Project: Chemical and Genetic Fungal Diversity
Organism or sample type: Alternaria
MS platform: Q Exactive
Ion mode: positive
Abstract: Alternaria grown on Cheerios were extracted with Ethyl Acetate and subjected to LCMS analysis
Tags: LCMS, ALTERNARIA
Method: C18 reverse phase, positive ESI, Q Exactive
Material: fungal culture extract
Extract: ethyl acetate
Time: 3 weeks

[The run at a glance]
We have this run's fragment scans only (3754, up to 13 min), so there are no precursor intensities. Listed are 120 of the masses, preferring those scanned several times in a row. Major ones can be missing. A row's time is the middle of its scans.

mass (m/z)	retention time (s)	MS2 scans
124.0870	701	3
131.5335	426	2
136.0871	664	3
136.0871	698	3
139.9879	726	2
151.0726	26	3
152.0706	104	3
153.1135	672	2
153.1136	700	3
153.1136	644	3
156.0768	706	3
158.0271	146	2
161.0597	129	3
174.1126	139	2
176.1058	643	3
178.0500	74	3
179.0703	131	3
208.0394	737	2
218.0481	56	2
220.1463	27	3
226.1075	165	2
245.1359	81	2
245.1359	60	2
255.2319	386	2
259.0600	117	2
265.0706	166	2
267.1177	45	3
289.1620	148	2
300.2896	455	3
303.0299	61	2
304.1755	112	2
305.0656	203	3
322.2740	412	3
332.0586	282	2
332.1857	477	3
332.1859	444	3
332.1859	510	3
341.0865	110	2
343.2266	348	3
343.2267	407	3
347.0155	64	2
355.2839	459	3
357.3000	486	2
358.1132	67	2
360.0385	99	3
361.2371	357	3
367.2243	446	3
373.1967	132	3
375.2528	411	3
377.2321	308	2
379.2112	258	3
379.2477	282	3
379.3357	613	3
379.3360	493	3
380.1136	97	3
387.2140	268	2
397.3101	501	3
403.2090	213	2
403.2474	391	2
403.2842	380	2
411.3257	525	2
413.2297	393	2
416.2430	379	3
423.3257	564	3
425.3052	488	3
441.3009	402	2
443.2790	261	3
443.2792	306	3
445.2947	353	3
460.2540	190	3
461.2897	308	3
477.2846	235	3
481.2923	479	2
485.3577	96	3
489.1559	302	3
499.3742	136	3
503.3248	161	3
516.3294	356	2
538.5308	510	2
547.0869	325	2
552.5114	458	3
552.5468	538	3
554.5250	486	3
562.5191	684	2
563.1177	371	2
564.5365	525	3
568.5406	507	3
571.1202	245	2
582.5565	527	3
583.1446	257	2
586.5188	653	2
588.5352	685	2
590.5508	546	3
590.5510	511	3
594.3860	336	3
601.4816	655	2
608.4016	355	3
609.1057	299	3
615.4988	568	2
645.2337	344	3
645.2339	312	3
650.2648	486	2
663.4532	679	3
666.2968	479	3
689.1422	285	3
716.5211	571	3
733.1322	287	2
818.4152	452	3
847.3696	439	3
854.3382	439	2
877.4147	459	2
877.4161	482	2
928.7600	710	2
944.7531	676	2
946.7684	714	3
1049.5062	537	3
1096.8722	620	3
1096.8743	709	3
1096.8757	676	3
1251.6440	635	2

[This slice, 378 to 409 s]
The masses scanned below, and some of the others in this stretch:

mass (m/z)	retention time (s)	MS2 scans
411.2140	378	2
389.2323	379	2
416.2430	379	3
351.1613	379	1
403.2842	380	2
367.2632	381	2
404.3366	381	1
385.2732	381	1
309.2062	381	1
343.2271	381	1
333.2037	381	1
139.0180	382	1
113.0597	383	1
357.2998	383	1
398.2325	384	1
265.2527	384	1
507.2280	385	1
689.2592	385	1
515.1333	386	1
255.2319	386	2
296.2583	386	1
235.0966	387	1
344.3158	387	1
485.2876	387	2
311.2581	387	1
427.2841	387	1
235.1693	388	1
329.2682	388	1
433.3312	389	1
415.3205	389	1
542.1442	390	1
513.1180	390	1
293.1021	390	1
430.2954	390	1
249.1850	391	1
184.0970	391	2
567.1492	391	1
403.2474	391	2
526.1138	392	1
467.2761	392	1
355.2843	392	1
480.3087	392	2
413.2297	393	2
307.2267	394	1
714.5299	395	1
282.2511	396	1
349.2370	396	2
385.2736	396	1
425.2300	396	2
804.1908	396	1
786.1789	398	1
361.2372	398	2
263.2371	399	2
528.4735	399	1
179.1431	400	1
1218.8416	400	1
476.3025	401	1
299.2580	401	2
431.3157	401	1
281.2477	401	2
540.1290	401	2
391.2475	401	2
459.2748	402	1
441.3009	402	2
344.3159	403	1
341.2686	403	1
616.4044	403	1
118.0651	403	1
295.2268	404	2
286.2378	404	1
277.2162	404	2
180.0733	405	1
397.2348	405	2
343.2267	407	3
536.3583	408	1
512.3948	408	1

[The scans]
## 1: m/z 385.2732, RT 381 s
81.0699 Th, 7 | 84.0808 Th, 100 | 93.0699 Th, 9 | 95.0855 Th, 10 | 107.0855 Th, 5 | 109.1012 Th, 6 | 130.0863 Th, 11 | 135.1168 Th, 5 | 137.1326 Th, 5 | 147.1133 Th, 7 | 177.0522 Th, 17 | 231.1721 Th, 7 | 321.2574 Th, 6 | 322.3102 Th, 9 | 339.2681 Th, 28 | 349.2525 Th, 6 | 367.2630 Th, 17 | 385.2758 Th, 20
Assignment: Mass differences fit H2O to 367.2630, CH2O2 to 339.2681. By mass alone: 147.1133 C6H15N2O2+, 130.0863 C6H12NO2+, 109.1012 C8H13+, 95.0855 C7H11+, 93.0699 C7H9+, 84.0808 C5H10N+, 81.0699 C6H9+. Commonly read as 84.0808 (lysine or pipecolate immonium), though other structures fit. No formula scored well. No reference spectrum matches.

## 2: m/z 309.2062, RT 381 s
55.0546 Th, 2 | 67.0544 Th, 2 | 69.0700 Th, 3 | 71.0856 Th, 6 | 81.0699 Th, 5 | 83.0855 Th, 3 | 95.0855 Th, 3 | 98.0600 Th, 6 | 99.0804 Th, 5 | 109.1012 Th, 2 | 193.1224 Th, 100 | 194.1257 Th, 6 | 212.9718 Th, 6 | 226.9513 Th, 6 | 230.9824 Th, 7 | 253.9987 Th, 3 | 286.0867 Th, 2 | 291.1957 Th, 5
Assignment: Ion C18H29O4+, likely [M+H]+ of C18H28O4; structure open. Estimated probability 0.83.
Peaks: 291.1957 = C18H27O3+ loss of H2O; 193.1224 = C12H17O2+ loss of C6H12O2; 99.0804 = C6H11O+; 81.0699 = C6H9+; 71.0856 = C5H11+

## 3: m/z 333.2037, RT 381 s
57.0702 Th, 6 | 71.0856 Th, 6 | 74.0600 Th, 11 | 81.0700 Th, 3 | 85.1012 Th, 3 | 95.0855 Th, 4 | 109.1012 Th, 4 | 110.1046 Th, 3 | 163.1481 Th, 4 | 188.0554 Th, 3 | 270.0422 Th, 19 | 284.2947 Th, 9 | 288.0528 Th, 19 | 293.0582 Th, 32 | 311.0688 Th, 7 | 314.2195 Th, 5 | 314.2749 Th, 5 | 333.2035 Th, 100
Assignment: Ion formula probably C18H30NaO4+. A better scan would help confirm this.

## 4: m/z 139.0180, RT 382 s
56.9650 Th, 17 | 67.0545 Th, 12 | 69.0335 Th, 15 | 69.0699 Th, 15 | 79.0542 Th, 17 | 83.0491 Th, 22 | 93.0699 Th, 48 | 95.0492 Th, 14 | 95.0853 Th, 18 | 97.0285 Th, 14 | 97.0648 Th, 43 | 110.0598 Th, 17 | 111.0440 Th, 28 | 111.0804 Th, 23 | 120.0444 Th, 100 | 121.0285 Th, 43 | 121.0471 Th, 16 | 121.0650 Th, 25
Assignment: Probably not a sample metabolite as such: calcium adduct ion, CaC4H7N2O+. A better scan would help confirm this. Estimated probability 0.77.

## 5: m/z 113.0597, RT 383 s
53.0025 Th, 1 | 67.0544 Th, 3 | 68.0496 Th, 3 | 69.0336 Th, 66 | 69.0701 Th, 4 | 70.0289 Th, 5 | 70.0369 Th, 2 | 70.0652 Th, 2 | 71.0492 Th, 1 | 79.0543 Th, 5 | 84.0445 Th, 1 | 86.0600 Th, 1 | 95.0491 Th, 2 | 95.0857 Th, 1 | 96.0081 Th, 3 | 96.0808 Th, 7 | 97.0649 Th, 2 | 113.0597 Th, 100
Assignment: Tentatively (Hydroxyethyl)methacrylate, C=C(C)C(=O)OCCO (C6H10O3, [M+H-H2O]+). Estimated probability 0.67.
Peaks: 113.0597 = precursor; 69.0701 = C5H9+ loss of CO2; 69.0336 = C4H5O+ loss of C2H4O
Ranked candidates for C6H10O3 [M+H-H2O]+: (Hydroxyethyl)methacrylate, C=C(C)C(=O)OCCO 0.67; not listed 0.33

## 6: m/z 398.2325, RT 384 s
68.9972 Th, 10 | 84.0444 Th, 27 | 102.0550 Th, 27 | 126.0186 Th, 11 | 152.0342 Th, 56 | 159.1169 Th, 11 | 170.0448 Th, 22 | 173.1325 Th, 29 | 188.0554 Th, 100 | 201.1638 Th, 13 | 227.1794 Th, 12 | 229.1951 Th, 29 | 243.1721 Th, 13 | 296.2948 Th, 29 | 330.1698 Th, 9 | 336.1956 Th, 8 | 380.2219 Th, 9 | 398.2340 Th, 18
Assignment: Ion C24H32NO4+, likely [M+H]+ of C24H31NO4; structure open. Estimated probability 0.93. Class: Pyrrolines.
Peaks: 398.2340 = precursor; 380.2219 = C24H30NO3+ loss of H2O; 336.1956 = C22H26NO2+ loss of C2H6O2; 330.1698 = C19H24NO4+ loss of C5H8; 229.1951 = C17H25+ loss of C7H7NO4; 227.1794 = C17H23+ loss of C7H9NO4; 201.1638 = C15H21+ loss of C9H11NO4; 173.1325 = C13H17+; 170.0448 = C7H8NO4+; 159.1169 = C12H15+; 152.0342 = C7H6NO3+; 126.0186 = C5H4NO3+; 102.0550 = C4H8NO2+; 84.0444 = C4H6NO+; 68.9972 = C3HO2+
Ranked candidates for C24H31NO4 [M+H]+: Altercrasin E, CC=CC1C=C2C=CC3CC(C)CCC3C2(C)C(=O)C12C(=O)NC(C(C)O)C2=O 0.15; CC=CC=CC1C=CC2CC(C)C=CC2C1(C)C(O)=C1C(=O)NC(C(C)O)C1=O (in silico) 0.10; not listed 0.75

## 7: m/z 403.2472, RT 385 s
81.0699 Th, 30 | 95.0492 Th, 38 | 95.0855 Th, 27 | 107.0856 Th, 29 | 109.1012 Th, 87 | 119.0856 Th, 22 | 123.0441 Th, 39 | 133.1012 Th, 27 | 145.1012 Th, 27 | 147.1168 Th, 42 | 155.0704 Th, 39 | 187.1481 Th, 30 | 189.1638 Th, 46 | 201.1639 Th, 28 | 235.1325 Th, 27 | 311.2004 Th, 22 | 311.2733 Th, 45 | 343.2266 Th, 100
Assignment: Ion C24H35O5+, likely [M+H]+ of C24H34O5; structure open. Estimated probability 0.79. Class: Prenol lipids.
Peaks: 343.2266 = C22H31O3+ loss of C2H4O2; 311.2004 = C21H27O2+ loss of C3H8O3; 235.1325 = C14H19O3+ loss of C10H16O2; 201.1639 = C15H21+; 189.1638 = C14H21+; 187.1481 = C14H19+; 155.0704 = C8H11O3+; 147.1168 = C11H15+; 145.1012 = C11H13+; 133.1012 = C10H13+; 123.0441 = C7H7O2+; 119.0856 = C9H11+; 109.1012 = C8H13+; 107.0856 = C8H11+; 95.0855 = C7H11+; 95.0492 = C6H7O+; 81.0699 = C6H9+

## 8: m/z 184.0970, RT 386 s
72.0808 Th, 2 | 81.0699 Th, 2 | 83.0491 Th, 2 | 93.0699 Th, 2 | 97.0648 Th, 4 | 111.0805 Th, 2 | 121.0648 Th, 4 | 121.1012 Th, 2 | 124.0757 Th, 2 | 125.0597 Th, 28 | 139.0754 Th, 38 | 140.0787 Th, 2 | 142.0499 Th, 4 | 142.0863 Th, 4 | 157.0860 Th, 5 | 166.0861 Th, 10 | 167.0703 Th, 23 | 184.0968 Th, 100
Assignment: Ion C9H14NO3+, likely [M+H]+ of C9H13NO3; structure open. Estimated probability 0.92.
Peaks: 184.0968 = precursor; 167.0703 = C9H11O3+ loss of NH3; 166.0861 = C9H12NO2+ loss of H2O; 157.0860 = C8H13O3+ loss of HCN; 142.0863 = C7H12NO2+ loss of C2H2O; 142.0499 = C6H8NO3+ loss of C3H6; 139.0754 = C8H11O2+ loss of CH3NO; 125.0597 = C7H9O2+ loss of C2H5NO; 124.0757 = C7H10NO+ loss of C2H4O2; 121.0648 = C8H9O+ loss of CH5NO2; 111.0805 = C7H11O+ loss of C2H3NO2; 97.0648 = C6H9O+ loss of C3H5NO2; 93.0699 = C7H9+ loss of C2H5NO3; 83.0491 = C5H7O+ loss of C4H7NO2; 81.0699 = C6H9+ loss of C3H5NO3; 72.0808 = C4H10N+ loss of C5H4O3
Ranked candidates for C9H13NO3 [M+H]+: 3-Aipta, CC(=O)C1=C(O)C(C(C)C)NC1=O 0.15; not listed 0.85

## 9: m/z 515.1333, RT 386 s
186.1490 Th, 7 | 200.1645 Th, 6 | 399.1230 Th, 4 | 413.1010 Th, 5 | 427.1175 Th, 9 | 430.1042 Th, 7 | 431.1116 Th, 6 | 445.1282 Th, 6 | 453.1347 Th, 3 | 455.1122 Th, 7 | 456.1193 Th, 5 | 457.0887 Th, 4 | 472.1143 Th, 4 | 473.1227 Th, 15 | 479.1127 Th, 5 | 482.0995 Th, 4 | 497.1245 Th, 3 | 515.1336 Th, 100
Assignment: Ion formula probably C29H23O9+. Estimated probability 0.83.
Peaks: 515.1336 = precursor; 497.1245 = C29H21O8+ loss of H2O; 482.0995 = C28H18O8+•; 479.1127 = C29H19O7+ loss of 2 H2O; 473.1227 = C27H21O8+ loss of C2H2O; 472.1143 = C27H20O8+•; 456.1193 = C27H20O7+•; 455.1122 = C27H19O7+ loss of C2H4O2; 453.1347 = C28H21O6+ loss of CH2O3; 445.1282 = C26H21O7+ loss of C3H2O2; 431.1116 = C25H19O7+ loss of C4H4O2; 430.1042 = C25H18O7+•; 427.1175 = C26H19O6+ loss of C3H4O3; 413.1010 = C25H17O6+ loss of C4H6O3; 399.1230 = C25H19O5+ loss of C4H4O4
Ranked candidates for C29H22O9 [M+H]+: alternamgin, COc1cc(O)c2c(c1)C13Oc4c(O)cc(C)c5c4c1c(c1c(O)cc(OC)cc15)C(=O)CC3(C)OC2=O 0.07; COC(=O)COc1ccccc1C1CC(=O)Oc2ccc3c(c21)OC(=Cc1ccc2c(c1)OCCO2)C3=O 0.04; not listed 0.89

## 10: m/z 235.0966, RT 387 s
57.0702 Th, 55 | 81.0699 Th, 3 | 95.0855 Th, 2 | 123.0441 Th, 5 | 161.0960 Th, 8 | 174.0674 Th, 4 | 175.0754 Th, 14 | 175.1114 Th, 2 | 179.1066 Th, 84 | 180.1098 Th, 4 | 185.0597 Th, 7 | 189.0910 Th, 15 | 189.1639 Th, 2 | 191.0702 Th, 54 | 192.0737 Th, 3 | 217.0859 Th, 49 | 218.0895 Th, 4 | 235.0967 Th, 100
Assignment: Composition C13H15O4+; not identified further. Estimated probability 1.00.
Peaks: 235.0967 = precursor; 217.0859 = C13H13O3+ loss of H2O; 191.0702 = C11H11O3+ loss of C2H4O; 189.0910 = C12H13O2+ loss of CH2O2; 185.0597 = C12H9O2+; 179.1066 = C11H15O2+ loss of C2O2; 175.0754 = C11H11O2+ loss of C2H4O2; 161.0960 = C11H13O+ loss of C2H2O3; 123.0441 = C7H7O2+ loss of C6H8O2; 57.0702 = C4H9+ loss of C9H6O4

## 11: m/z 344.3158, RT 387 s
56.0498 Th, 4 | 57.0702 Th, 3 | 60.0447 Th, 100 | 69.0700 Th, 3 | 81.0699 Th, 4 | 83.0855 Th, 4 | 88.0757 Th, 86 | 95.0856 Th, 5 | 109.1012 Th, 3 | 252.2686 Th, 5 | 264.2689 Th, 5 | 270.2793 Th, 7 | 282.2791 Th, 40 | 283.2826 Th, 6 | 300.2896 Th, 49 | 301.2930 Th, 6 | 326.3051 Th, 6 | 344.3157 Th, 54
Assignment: Ion C20H42NO3+, likely [M+H]+ of C20H41NO3; structure open. Estimated probability 0.70.
Peaks: 344.3157 = precursor; 326.3051 = C20H40NO2+ loss of H2O; 300.2896 = C18H38NO2+ loss of C2H4O; 282.2791 = C18H36NO+ loss of C2H6O2; 270.2793 = C17H36NO+ loss of C3H6O2; 264.2689 = C18H34N+; 252.2686 = C17H34N+ loss of C3H8O3; 95.0856 = C7H11+; 88.0757 = C4H10NO+; 81.0699 = C6H9+; 60.0447 = C2H6NO+
Ranked candidates for C20H41NO3 [M+H]+: 4-(hydroxymethyl)-2-methyl-6-tetradecyl-1,3-oxazinan-5-ol, CCCCCCCCCCCCCCC1OC(C)NC(CO)C1O 0.39; not listed 0.61

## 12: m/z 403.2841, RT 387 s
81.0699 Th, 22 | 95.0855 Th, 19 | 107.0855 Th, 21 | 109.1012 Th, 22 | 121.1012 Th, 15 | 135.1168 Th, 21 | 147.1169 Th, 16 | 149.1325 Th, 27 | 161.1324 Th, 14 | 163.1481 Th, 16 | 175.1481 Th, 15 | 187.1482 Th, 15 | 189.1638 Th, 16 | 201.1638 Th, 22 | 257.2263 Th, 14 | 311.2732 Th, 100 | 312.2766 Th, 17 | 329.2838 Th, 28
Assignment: Ion C25H39O4+, likely [M+H]+ of C25H38O4; structure open. Estimated probability 0.81. Class: Steroids and steroid derivatives.
Peaks: 329.2838 = C23H37O+ loss of C2H2O3; 311.2732 = C23H35+ loss of C2H4O4; 257.2263 = C19H29+ loss of C6H10O4; 201.1638 = C15H21+; 189.1638 = C14H21+; 187.1482 = C14H19+; 175.1481 = C13H19+; 163.1481 = C12H19+; 161.1324 = C12H17+; 149.1325 = C11H17+; 147.1169 = C11H15+; 135.1168 = C10H15+; 121.1012 = C9H13+; 109.1012 = C8H13+; 107.0855 = C8H11+; 95.0855 = C7H11+; 81.0699 = C6H9+

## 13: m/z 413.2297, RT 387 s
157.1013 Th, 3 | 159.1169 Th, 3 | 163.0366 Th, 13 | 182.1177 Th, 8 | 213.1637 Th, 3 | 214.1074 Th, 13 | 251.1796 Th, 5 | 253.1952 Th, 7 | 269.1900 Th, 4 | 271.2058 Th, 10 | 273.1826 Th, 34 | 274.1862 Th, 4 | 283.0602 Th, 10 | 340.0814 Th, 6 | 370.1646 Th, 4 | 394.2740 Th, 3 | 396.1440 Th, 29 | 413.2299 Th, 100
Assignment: Ion C23H34NaO5+, likely [M+Na]+ of C23H34O5; structure open.

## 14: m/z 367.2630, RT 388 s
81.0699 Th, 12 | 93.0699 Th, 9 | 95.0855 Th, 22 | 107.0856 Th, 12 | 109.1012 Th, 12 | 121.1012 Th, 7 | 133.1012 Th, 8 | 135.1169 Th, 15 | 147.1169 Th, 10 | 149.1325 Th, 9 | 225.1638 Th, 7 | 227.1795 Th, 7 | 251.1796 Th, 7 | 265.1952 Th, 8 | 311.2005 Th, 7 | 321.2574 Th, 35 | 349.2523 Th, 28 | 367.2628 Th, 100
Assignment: Comes out with scan 12, and the two masses fit one molecule, C25H38O4, as [M+H]+ there and [M+H-2H2O]+ here. So this ion is probably C25H35O2+.
Peaks: 367.2628 = precursor; 349.2523 = C25H33O+ loss of H2O; 321.2574 = C24H33+ loss of CH2O2; 311.2005 = C21H27O2+ loss of C4H8; 265.1952 = C20H25+ loss of C5H10O2; 251.1796 = C19H23+ loss of C6H12O2; 227.1795 = C17H23+ loss of C8H12O2; 225.1638 = C17H21+ loss of C8H14O2; 149.1325 = C11H17+; 147.1169 = C11H15+; 135.1169 = C10H15+; 133.1012 = C10H13+; 121.1012 = C9H13+; 109.1012 = C8H13+; 107.0856 = C8H11+; 95.0855 = C7H11+; 93.0699 = C7H9+; 81.0699 = C6H9+

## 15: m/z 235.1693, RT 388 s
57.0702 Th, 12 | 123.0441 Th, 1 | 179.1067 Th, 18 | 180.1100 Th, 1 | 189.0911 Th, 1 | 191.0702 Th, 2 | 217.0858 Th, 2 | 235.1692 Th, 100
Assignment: Likely 3,5-Ditert-butyl-4-hydroxybenzaldehyde, CC(C)(C)c1cc(C=O)cc(C(C)(C)C)c1O (C15H22O2, [M+H]+). Estimated probability 0.88.
Peaks: 235.1692 = precursor; 179.1067 = C11H15O2+ loss of C4H8; 123.0441 = C7H7O2+ loss of C8H16; 57.0702 = C4H9+ loss of C11H14O2
Ranked candidates for C15H22O2 [M+H]+: 3,5-Ditert-butyl-4-hydroxybenzaldehyde, CC(C)(C)c1cc(C=O)cc(C(C)(C)C)c1O 0.88; 3,5-Di-tert-butylsalicylaldehyde, CC(C)(C)c1cc(C=O)c(O)c(C(C)(C)C)c1 0.06; not listed 0.06

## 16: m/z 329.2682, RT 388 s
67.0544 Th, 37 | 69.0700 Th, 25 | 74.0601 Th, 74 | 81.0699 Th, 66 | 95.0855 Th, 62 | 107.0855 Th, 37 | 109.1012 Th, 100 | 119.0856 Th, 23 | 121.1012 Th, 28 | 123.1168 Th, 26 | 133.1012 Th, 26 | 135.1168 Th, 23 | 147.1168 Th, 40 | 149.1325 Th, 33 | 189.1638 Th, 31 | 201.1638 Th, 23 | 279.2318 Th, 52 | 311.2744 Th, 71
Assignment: Tentatively the lipid FA 19:1;O2 (C19H36O4, [M+H]+). Estimated probability 0.51.
Peaks: 279.2318 = C18H31O2+; 149.1325 = C11H17+; 147.1168 = C11H15+; 135.1168 = C10H15+; 133.1012 = C10H13+; 123.1168 = C9H15+; 121.1012 = C9H13+; 119.0856 = C9H11+; 109.1012 = C8H13+; 107.0855 = C8H11+; 95.0855 = C7H11+; 81.0699 = C6H9+; 69.0700 = C5H9+; 67.0544 = C5H7+

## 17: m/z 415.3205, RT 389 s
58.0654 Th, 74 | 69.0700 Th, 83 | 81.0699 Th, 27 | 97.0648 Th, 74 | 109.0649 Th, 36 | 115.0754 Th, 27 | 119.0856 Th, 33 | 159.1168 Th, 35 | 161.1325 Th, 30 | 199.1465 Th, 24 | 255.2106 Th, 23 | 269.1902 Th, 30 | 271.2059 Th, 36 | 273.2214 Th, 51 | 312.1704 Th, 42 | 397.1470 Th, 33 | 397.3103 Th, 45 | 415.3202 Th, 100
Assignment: Ion C27H43O3+, likely [M+H]+ of C27H42O3; structure open. Estimated probability 0.84.
Peaks: 415.3202 = precursor; 397.3103 = C27H41O2+ loss of H2O; 273.2214 = C19H29O+ loss of C8H14O2; 271.2059 = C19H27O+ loss of C8H16O2; 269.1902 = C19H25O+ loss of C8H18O2; 255.2106 = C19H27+ loss of C8H16O3; 161.1325 = C12H17+; 159.1168 = C12H15+; 119.0856 = C9H11+; 115.0754 = C6H11O2+; 109.0649 = C7H9O+; 97.0648 = C6H9O+; 81.0699 = C6H9+; 69.0700 = C5H9+
Ranked candidates for C27H42O3 [M+H]+: Smilagenone, CC1CCC2(OC1)OC1CC3C4CCC5CC(=O)CCC5(C)C4CCC3(C)C1C2C 0.10; not listed 0.90

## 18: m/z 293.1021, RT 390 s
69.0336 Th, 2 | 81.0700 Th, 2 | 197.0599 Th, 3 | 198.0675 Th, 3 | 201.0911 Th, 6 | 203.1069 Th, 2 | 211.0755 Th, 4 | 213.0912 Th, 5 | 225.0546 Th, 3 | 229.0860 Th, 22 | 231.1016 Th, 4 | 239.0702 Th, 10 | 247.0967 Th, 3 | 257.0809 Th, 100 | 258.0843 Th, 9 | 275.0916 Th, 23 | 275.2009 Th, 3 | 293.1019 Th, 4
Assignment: C15H16O6, seen as [M+H]+. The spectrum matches Altenuene, COc1cc(O)c2c(c1)C1=CC(O)C(O)CC1(C)OC2=O (MSI level 2). Compound class: Organoheterocyclic compounds > Benzopyrans.
Peaks: 293.1019 = precursor; 275.0916 = C15H15O5+ loss of H2O; 257.0809 = C15H13O4+ loss of 2 H2O; 247.0967 = C14H15O4+ loss of CH2O2; 239.0702 = C15H11O3+ loss of 3 H2O; 231.1016 = C14H15O3+ loss of CH2O3; 229.0860 = C14H13O3+ loss of CH2O2 + H2O; 225.0546 = C14H9O3+; 213.0912 = C14H13O2+ loss of CH4O4; 211.0755 = C14H11O2+; 203.1069 = C13H15O2+ loss of C2H2O4; 201.0911 = C13H13O2+ loss of C2H4O4; 197.0599 = C13H9O2+

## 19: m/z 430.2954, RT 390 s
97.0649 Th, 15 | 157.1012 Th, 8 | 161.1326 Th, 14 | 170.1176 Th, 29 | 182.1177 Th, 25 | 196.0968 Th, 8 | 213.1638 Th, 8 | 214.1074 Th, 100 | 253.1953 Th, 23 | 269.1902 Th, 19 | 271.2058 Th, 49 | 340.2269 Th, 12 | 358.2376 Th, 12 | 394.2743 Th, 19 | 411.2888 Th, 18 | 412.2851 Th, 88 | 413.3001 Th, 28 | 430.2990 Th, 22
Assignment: Level 3: C26H39NO4 | [M+H]+ | CCC(C)c1c(O)c(C(=O)C2C3C(C)CC(C)CC3C=CC2C2(C)OC2C)c(O)n1C or isomer.
Peaks: 430.2990 = precursor; 412.2851 = C26H38NO3+ loss of H2O; 394.2743 = C26H36NO2+ loss of 2 H2O; 358.2376 = C22H32NO3+ loss of C4H8O; 340.2269 = C22H30NO2+ loss of C4H10O2; 214.1074 = C10H16NO4+; 213.1638 = C16H21+; 196.0968 = C10H14NO3+; 182.1177 = C10H16NO2+; 170.1176 = C9H16NO2+; 161.1326 = C12H17+; 97.0649 = C6H9O+

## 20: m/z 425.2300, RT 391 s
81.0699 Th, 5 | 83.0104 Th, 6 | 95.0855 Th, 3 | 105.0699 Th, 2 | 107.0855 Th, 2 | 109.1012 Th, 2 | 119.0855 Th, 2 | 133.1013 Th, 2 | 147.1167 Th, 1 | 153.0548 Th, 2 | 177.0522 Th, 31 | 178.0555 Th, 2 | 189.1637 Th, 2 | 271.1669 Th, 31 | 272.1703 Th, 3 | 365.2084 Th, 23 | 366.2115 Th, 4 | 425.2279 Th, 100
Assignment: Ion C24H34NaO5+, likely [M+Na]+ of C24H34O5; structure open. Estimated probability 0.97.
Peaks: 425.2279 = precursor; 365.2084 = C22H30NaO3+ loss of C2H4O2; 271.1669 = C16H24NaO2+ loss of C8H10O3; 189.1637 = C14H21+; 177.0522 = C8H10NaO3+; 153.0548 = C8H9O3+; 147.1167 = C11H15+; 133.1013 = C10H13+; 119.0855 = C9H11+; 109.1012 = C8H13+; 107.0855 = C8H11+; 105.0699 = C8H9+; 95.0855 = C7H11+; 83.0104 = C2H4NaO2+; 81.0699 = C6H9+

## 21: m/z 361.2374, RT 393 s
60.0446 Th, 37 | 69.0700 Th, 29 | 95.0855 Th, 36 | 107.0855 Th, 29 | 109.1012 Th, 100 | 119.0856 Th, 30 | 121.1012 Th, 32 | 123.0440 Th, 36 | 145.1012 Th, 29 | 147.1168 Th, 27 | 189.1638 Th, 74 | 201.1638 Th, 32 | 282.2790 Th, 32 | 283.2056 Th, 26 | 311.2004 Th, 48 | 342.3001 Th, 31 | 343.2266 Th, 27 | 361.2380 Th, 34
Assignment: Composition C22H33O4+; not identified further. Estimated probability 1.00. Class: Prenol lipids.
Peaks: 361.2380 = precursor; 343.2266 = C22H31O3+ loss of H2O; 311.2004 = C21H27O2+; 283.2056 = C20H27O+ loss of C2H6O3; 201.1638 = C15H21+ loss of C7H12O4; 189.1638 = C14H21+ loss of C8H12O4; 147.1168 = C11H15+; 145.1012 = C11H13+; 123.0440 = C7H7O2+; 121.1012 = C9H13+; 119.0856 = C9H11+; 109.1012 = C8H13+; 107.0855 = C8H11+; 95.0855 = C7H11+; 69.0700 = C5H9+

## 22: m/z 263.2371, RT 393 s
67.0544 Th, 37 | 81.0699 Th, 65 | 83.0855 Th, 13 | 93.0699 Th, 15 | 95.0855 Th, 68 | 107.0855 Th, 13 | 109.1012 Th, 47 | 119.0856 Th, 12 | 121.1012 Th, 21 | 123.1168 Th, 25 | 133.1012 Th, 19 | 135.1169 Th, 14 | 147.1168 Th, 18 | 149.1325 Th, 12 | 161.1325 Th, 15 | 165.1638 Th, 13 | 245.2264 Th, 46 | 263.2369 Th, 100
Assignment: Composition C18H31O+; not identified further. Estimated probability 1.00. Class: Fatty Acyls.
Peaks: 263.2369 = precursor; 245.2264 = C18H29+ loss of H2O; 165.1638 = C12H21+ loss of C6H10O; 161.1325 = C12H17+ loss of C6H14O; 149.1325 = C11H17+ loss of C7H14O; 147.1168 = C11H15+ loss of C7H16O; 135.1169 = C10H15+ loss of C8H16O; 133.1012 = C10H13+ loss of C8H18O; 123.1168 = C9H15+ loss of C9H16O; 121.1012 = C9H13+ loss of C9H18O; 119.0856 = C9H11+ loss of C9H20O; 109.1012 = C8H13+ loss of C10H18O; 107.0855 = C8H11+ loss of C10H20O; 95.0855 = C7H11+ loss of C11H20O; 93.0699 = C7H9+ loss of C11H22O; 83.0855 = C6H11+ loss of C12H20O; 81.0699 = C6H9+ loss of C12H22O; 67.0544 = C5H7+ loss of C13H24O

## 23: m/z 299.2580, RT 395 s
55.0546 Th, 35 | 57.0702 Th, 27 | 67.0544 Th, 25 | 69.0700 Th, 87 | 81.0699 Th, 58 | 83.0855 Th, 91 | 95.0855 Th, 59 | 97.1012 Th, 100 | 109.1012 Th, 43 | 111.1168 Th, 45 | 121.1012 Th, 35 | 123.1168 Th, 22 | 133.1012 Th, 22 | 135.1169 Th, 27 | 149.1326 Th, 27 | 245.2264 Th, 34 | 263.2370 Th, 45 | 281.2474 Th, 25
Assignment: Composition C18H35O3+; not identified further. Estimated probability 1.00.
Peaks: 281.2474 = C18H33O2+ loss of H2O; 263.2370 = C18H31O+ loss of 2 H2O; 245.2264 = C18H29+ loss of 3 H2O; 149.1326 = C11H17+; 135.1169 = C10H15+; 133.1012 = C10H13+; 123.1168 = C9H15+ loss of C9H20O3; 121.1012 = C9H13+; 111.1168 = C8H15+ loss of C10H20O3; 109.1012 = C8H13+ loss of C10H22O3; 97.1012 = C7H13+; 95.0855 = C7H11+; 83.0855 = C6H11+; 81.0699 = C6H9+; 69.0700 = C5H9+; 67.0544 = C5H7+; 57.0702 = C4H9+; 55.0546 = C4H7+

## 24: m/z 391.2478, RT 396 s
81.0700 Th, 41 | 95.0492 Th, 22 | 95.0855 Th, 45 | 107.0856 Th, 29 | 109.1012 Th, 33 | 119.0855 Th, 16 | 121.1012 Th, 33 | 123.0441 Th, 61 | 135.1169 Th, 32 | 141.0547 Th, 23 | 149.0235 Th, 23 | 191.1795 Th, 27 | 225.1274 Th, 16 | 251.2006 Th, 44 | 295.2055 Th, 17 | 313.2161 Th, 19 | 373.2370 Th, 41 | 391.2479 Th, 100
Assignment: Composition C23H35O5+; not identified further. Estimated probability 1.00. Class: Prenol lipids.
Peaks: 391.2479 = precursor; 373.2370 = C23H33O4+ loss of H2O; 313.2161 = C21H29O2+ loss of C2H6O3; 295.2055 = C21H27O+; 251.2006 = C16H27O2+ loss of C7H8O3; 191.1795 = C14H23+; 149.0235 = C8H5O3+; 141.0547 = C7H9O3+; 135.1169 = C10H15+; 123.0441 = C7H7O2+; 121.1012 = C9H13+; 119.0855 = C9H11+; 109.1012 = C8H13+; 107.0856 = C8H11+; 95.0855 = C7H11+; 95.0492 = C6H7O+; 81.0700 = C6H9+

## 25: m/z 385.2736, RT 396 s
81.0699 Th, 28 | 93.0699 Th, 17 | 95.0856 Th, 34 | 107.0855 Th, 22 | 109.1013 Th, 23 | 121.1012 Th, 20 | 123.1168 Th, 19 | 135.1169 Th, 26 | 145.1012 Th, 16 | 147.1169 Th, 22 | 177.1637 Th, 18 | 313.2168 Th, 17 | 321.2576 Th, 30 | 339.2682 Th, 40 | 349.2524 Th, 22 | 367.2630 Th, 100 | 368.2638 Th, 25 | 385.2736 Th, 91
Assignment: Composition C25H37O3+; not identified further. Estimated probability 1.00.
Peaks: 385.2736 = precursor; 367.2630 = C25H35O2+ loss of H2O; 349.2524 = C25H33O+ loss of 2 H2O; 339.2682 = C24H35O+ loss of CH2O2; 321.2576 = C24H33+ loss of CH2O2 + H2O; 313.2168 = C21H29O2+ loss of C4H8O; 177.1637 = C13H21+; 147.1169 = C11H15+; 145.1012 = C11H13+; 135.1169 = C10H15+; 123.1168 = C9H15+; 121.1012 = C9H13+; 109.1013 = C8H13+; 107.0855 = C8H11+; 95.0856 = C7H11+; 93.0699 = C7H9+; 81.0699 = C6H9+

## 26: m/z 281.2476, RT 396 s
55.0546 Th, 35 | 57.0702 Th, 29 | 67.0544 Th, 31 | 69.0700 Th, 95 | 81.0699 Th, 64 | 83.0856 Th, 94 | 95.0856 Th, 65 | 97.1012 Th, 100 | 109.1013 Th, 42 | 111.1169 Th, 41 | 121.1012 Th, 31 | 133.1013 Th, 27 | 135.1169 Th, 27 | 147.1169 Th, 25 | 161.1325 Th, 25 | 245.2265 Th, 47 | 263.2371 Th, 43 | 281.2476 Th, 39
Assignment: Composition C18H33O2+; not identified further. Estimated probability 1.00. Class: Fatty Acyls.
Peaks: 281.2476 = precursor; 263.2371 = C18H31O+ loss of H2O; 245.2265 = C18H29+ loss of 2 H2O; 147.1169 = C11H15+; 135.1169 = C10H15+ loss of C8H18O2; 133.1013 = C10H13+; 121.1012 = C9H13+ loss of C9H20O2; 111.1169 = C8H15+ loss of C10H18O2; 109.1013 = C8H13+ loss of C10H20O2; 97.1012 = C7H13+ loss of C11H20O2; 95.0856 = C7H11+ loss of C11H22O2; 83.0856 = C6H11+ loss of C12H22O2; 81.0699 = C6H9+; 69.0700 = C5H9+; 67.0544 = C5H7+; 57.0702 = C4H9+; 55.0546 = C4H7+

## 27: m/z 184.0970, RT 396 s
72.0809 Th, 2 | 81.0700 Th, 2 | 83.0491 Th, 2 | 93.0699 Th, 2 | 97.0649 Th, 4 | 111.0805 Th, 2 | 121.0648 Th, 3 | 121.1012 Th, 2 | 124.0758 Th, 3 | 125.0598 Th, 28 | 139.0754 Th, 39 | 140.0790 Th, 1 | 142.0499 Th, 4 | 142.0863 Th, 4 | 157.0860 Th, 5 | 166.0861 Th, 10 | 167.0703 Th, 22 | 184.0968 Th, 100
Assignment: Ion C9H14NO3+, likely [M+H]+ of C9H13NO3; structure open. Estimated probability 0.92.
Peaks: 184.0968 = precursor; 167.0703 = C9H11O3+ loss of NH3; 166.0861 = C9H12NO2+ loss of H2O; 157.0860 = C8H13O3+ loss of HCN; 142.0863 = C7H12NO2+ loss of C2H2O; 142.0499 = C6H8NO3+ loss of C3H6; 139.0754 = C8H11O2+ loss of CH3NO; 125.0598 = C7H9O2+ loss of C2H5NO; 124.0758 = C7H10NO+ loss of C2H4O2; 121.0648 = C8H9O+ loss of CH5NO2; 111.0805 = C7H11O+ loss of C2H3NO2; 97.0649 = C6H9O+ loss of C3H5NO2; 93.0699 = C7H9+ loss of C2H5NO3; 83.0491 = C5H7O+ loss of C4H7NO2; 81.0700 = C6H9+ loss of C3H5NO3; 72.0809 = C4H10N+ loss of C5H4O3
Ranked candidates for C9H13NO3 [M+H]+: 3-Aipta, CC(=O)C1=C(O)C(C(C)C)NC1=O 0.15; not listed 0.85

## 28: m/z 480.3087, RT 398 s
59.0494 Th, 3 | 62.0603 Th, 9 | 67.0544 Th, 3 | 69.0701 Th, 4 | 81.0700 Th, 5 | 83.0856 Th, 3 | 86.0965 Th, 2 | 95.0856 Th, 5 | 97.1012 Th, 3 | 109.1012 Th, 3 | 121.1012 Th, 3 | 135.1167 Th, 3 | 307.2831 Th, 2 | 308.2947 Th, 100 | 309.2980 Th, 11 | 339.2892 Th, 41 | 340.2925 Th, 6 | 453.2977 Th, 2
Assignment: lysophosphatidylethanolamine; LPE 18:1; C23H46NO7P; [M+H]+.
Peaks: 339.2892 = C21H39O3+ loss of C2H8NO4P; 308.2947 = C20H38NO+ loss of C3H9O6P; 95.0856 = C7H11+; 81.0700 = C6H9+; 69.0701 = C5H9+; 62.0603 = C2H8NO+

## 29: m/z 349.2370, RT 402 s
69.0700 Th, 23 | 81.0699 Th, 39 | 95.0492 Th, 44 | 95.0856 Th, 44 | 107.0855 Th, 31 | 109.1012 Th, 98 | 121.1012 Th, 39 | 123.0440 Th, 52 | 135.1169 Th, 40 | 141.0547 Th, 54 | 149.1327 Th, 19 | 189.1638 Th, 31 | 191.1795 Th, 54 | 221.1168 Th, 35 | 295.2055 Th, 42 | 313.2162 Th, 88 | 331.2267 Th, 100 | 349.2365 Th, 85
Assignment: Composition C21H33O4+; not identified further. Estimated probability 1.00. Class: Prenol lipids.
Peaks: 349.2365 = precursor; 331.2267 = C21H31O3+ loss of H2O; 313.2162 = C21H29O2+ loss of 2 H2O; 295.2055 = C21H27O+ loss of 3 H2O; 221.1168 = C13H17O3+ loss of C8H16O; 191.1795 = C14H23+ loss of C7H10O4; 189.1638 = C14H21+ loss of C7H12O4; 149.1327 = C11H17+; 141.0547 = C7H9O3+; 135.1169 = C10H15+; 123.0440 = C7H7O2+; 121.1012 = C9H13+; 109.1012 = C8H13+; 107.0855 = C8H11+; 95.0856 = C7H11+; 95.0492 = C6H7O+; 81.0699 = C6H9+; 69.0700 = C5H9+

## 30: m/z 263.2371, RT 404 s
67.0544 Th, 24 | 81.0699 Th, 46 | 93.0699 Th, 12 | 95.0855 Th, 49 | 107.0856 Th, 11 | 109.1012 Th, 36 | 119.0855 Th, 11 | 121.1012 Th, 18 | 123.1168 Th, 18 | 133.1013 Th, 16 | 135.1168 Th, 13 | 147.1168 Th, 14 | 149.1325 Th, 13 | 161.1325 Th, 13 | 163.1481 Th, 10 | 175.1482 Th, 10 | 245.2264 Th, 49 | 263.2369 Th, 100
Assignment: Composition C18H31O+; not identified further. Estimated probability 1.00. Class: Fatty Acyls.
Peaks: 263.2369 = precursor; 245.2264 = C18H29+ loss of H2O; 175.1482 = C13H19+ loss of C5H12O; 163.1481 = C12H19+ loss of C6H12O; 161.1325 = C12H17+ loss of C6H14O; 149.1325 = C11H17+ loss of C7H14O; 147.1168 = C11H15+ loss of C7H16O; 135.1168 = C10H15+ loss of C8H16O; 133.1013 = C10H13+ loss of C8H18O; 123.1168 = C9H15+ loss of C9H16O; 121.1012 = C9H13+ loss of C9H18O; 119.0855 = C9H11+ loss of C9H20O; 109.1012 = C8H13+ loss of C10H18O; 107.0856 = C8H11+ loss of C10H20O; 95.0855 = C7H11+ loss of C11H20O; 93.0699 = C7H9+ loss of C11H22O; 81.0699 = C6H9+ loss of C12H22O; 67.0544 = C5H7+ loss of C13H24O

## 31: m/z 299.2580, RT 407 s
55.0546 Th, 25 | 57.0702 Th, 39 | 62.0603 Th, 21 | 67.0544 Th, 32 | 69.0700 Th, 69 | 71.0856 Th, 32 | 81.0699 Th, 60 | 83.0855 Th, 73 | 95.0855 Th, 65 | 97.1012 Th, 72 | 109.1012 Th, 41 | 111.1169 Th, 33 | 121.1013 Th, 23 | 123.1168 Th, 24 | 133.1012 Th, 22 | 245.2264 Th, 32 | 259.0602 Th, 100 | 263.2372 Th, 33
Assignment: Composition C18H35O3+; not identified further. Estimated probability 1.00.
Peaks: 263.2372 = C18H31O+ loss of 2 H2O; 245.2264 = C18H29+ loss of 3 H2O; 133.1012 = C10H13+; 123.1168 = C9H15+ loss of C9H20O3; 121.1013 = C9H13+; 111.1169 = C8H15+ loss of C10H20O3; 109.1012 = C8H13+ loss of C10H22O3; 97.1012 = C7H13+; 95.0855 = C7H11+; 83.0855 = C6H11+; 81.0699 = C6H9+; 71.0856 = C5H11+; 69.0700 = C5H9+; 67.0544 = C5H7+; 57.0702 = C4H9+; 55.0546 = C4H7+

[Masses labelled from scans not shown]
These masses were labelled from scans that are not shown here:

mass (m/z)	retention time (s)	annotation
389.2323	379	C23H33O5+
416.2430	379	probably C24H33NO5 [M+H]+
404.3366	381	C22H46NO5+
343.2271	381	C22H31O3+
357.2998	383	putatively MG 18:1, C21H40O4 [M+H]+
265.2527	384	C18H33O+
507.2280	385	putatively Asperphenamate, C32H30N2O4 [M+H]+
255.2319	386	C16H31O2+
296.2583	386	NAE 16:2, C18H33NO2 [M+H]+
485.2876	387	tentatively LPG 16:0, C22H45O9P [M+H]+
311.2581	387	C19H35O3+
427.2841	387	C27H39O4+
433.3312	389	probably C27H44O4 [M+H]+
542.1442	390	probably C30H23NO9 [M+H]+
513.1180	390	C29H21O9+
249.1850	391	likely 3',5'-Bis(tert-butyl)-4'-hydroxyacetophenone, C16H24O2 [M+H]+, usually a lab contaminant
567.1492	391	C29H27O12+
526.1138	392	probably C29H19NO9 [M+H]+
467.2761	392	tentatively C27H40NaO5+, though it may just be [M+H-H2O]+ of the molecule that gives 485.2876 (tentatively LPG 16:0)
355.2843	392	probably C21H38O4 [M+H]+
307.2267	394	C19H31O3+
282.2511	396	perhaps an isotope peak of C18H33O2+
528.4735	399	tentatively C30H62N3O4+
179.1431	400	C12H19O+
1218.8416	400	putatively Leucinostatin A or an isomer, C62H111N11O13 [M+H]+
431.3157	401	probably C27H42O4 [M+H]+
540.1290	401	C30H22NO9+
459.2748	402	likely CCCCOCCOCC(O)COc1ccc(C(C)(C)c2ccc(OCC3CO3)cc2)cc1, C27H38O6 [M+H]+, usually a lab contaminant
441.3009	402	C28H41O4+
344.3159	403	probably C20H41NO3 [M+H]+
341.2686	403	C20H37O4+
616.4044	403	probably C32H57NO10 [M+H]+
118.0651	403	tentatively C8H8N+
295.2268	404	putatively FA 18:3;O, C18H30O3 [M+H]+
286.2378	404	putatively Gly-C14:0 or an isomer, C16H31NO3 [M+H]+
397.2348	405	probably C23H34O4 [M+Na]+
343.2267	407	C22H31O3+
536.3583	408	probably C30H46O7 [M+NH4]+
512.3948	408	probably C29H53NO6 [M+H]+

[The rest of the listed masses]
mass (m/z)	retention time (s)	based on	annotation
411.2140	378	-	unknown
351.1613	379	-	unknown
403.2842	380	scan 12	probably C25H38O4 [M+H]+
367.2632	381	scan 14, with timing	probably [M+H-2H2O]+ of the molecule that gives 403.2842 (C25H38O4)
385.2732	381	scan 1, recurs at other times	unknown (perhaps background, or a peak's tail)
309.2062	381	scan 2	probably C18H28O4 [M+H]+
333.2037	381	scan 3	tentatively C18H30NaO4+
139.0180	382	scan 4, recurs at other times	probably a calcium adduct ion (perhaps background, or a peak's tail)
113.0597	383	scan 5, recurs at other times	tentatively (Hydroxyethyl)methacrylate, C6H10O3 [M+H-H2O]+, usually a lab contaminant (perhaps background, or a peak's tail)
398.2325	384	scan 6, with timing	probably [M+H-H2O]+ of the molecule that gives 416.2430 (C24H33NO5)
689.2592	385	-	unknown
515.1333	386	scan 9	tentatively C29H23O9+
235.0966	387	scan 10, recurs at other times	C13H15O4+ (perhaps background, or a peak's tail)
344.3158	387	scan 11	probably C20H41NO3 [M+H]+
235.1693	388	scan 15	likely 3,5-Ditert-butyl-4-hydroxybenzaldehyde, C15H22O2 [M+H]+, usually a lab contaminant
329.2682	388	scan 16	tentatively FA 19:1;O2, C19H36O4 [M+H]+
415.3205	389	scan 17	probably C27H42O3 [M+H]+
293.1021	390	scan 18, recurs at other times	putatively Altenuene, C15H16O6 [M+H]+ (perhaps background, or a peak's tail)
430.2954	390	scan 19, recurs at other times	tentatively CCC(C)c1c(O)c(C(=O)C2C3C(C)CC(C)CC3C=CC2C2(C)OC2C)c(O)n1C or an isomer, C26H39NO4 [M+H]+ (perhaps background, or a peak's tail)
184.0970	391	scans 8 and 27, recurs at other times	probably C9H13NO3 [M+H]+ (perhaps background, or a peak's tail)
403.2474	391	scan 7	probably C24H34O5 [M+H]+
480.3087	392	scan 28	LPE 18:1, C23H46NO7P [M+H]+
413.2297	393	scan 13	probably C23H34O5 [M+Na]+
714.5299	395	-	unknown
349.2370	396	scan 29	C21H33O4+
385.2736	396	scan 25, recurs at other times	C25H37O3+ (perhaps background, or a peak's tail)
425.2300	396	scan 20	probably C24H34O5 [M+Na]+
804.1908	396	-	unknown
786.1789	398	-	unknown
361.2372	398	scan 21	C22H33O4+
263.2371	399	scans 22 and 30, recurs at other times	C18H31O+ (perhaps background, or a peak's tail)
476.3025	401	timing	probably [M+NH4]+ of the molecule that gives 459.2748 (C27H38O6), usually a lab contaminant
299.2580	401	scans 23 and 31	C18H35O3+
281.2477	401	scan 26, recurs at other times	C18H33O2+ (perhaps background, or a peak's tail)
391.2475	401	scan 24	C23H35O5+
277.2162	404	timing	probably [M+H-H2O]+ of the molecule that gives 295.2268 (putatively FA 18:3;O)
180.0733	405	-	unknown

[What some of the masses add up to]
- At 379 s, 2 masses probably come from one molecule, C24H33NO5: 416.2430 [M+H]+ and 398.2325 [M+H-H2O]+.
- At 380 s, 2 masses probably come from one molecule, C25H38O4: 403.2842 [M+H]+ and 367.2632 [M+H-2H2O]+.
- At 402 s, 2 masses probably come from one molecule, likely CCCCOCCOCC(O)COc1ccc(C(C)(C)c2ccc(OCC3CO3)cc2)cc1 (C27H38O6), usually a lab contaminant: 459.2748 [M+H]+ and 476.3025 [M+NH4]+.
- At 404 s, 2 masses probably come from one molecule, putatively FA 18:3;O (C18H30O3): 295.2268 [M+H]+ and 277.2162 [M+H-H2O]+.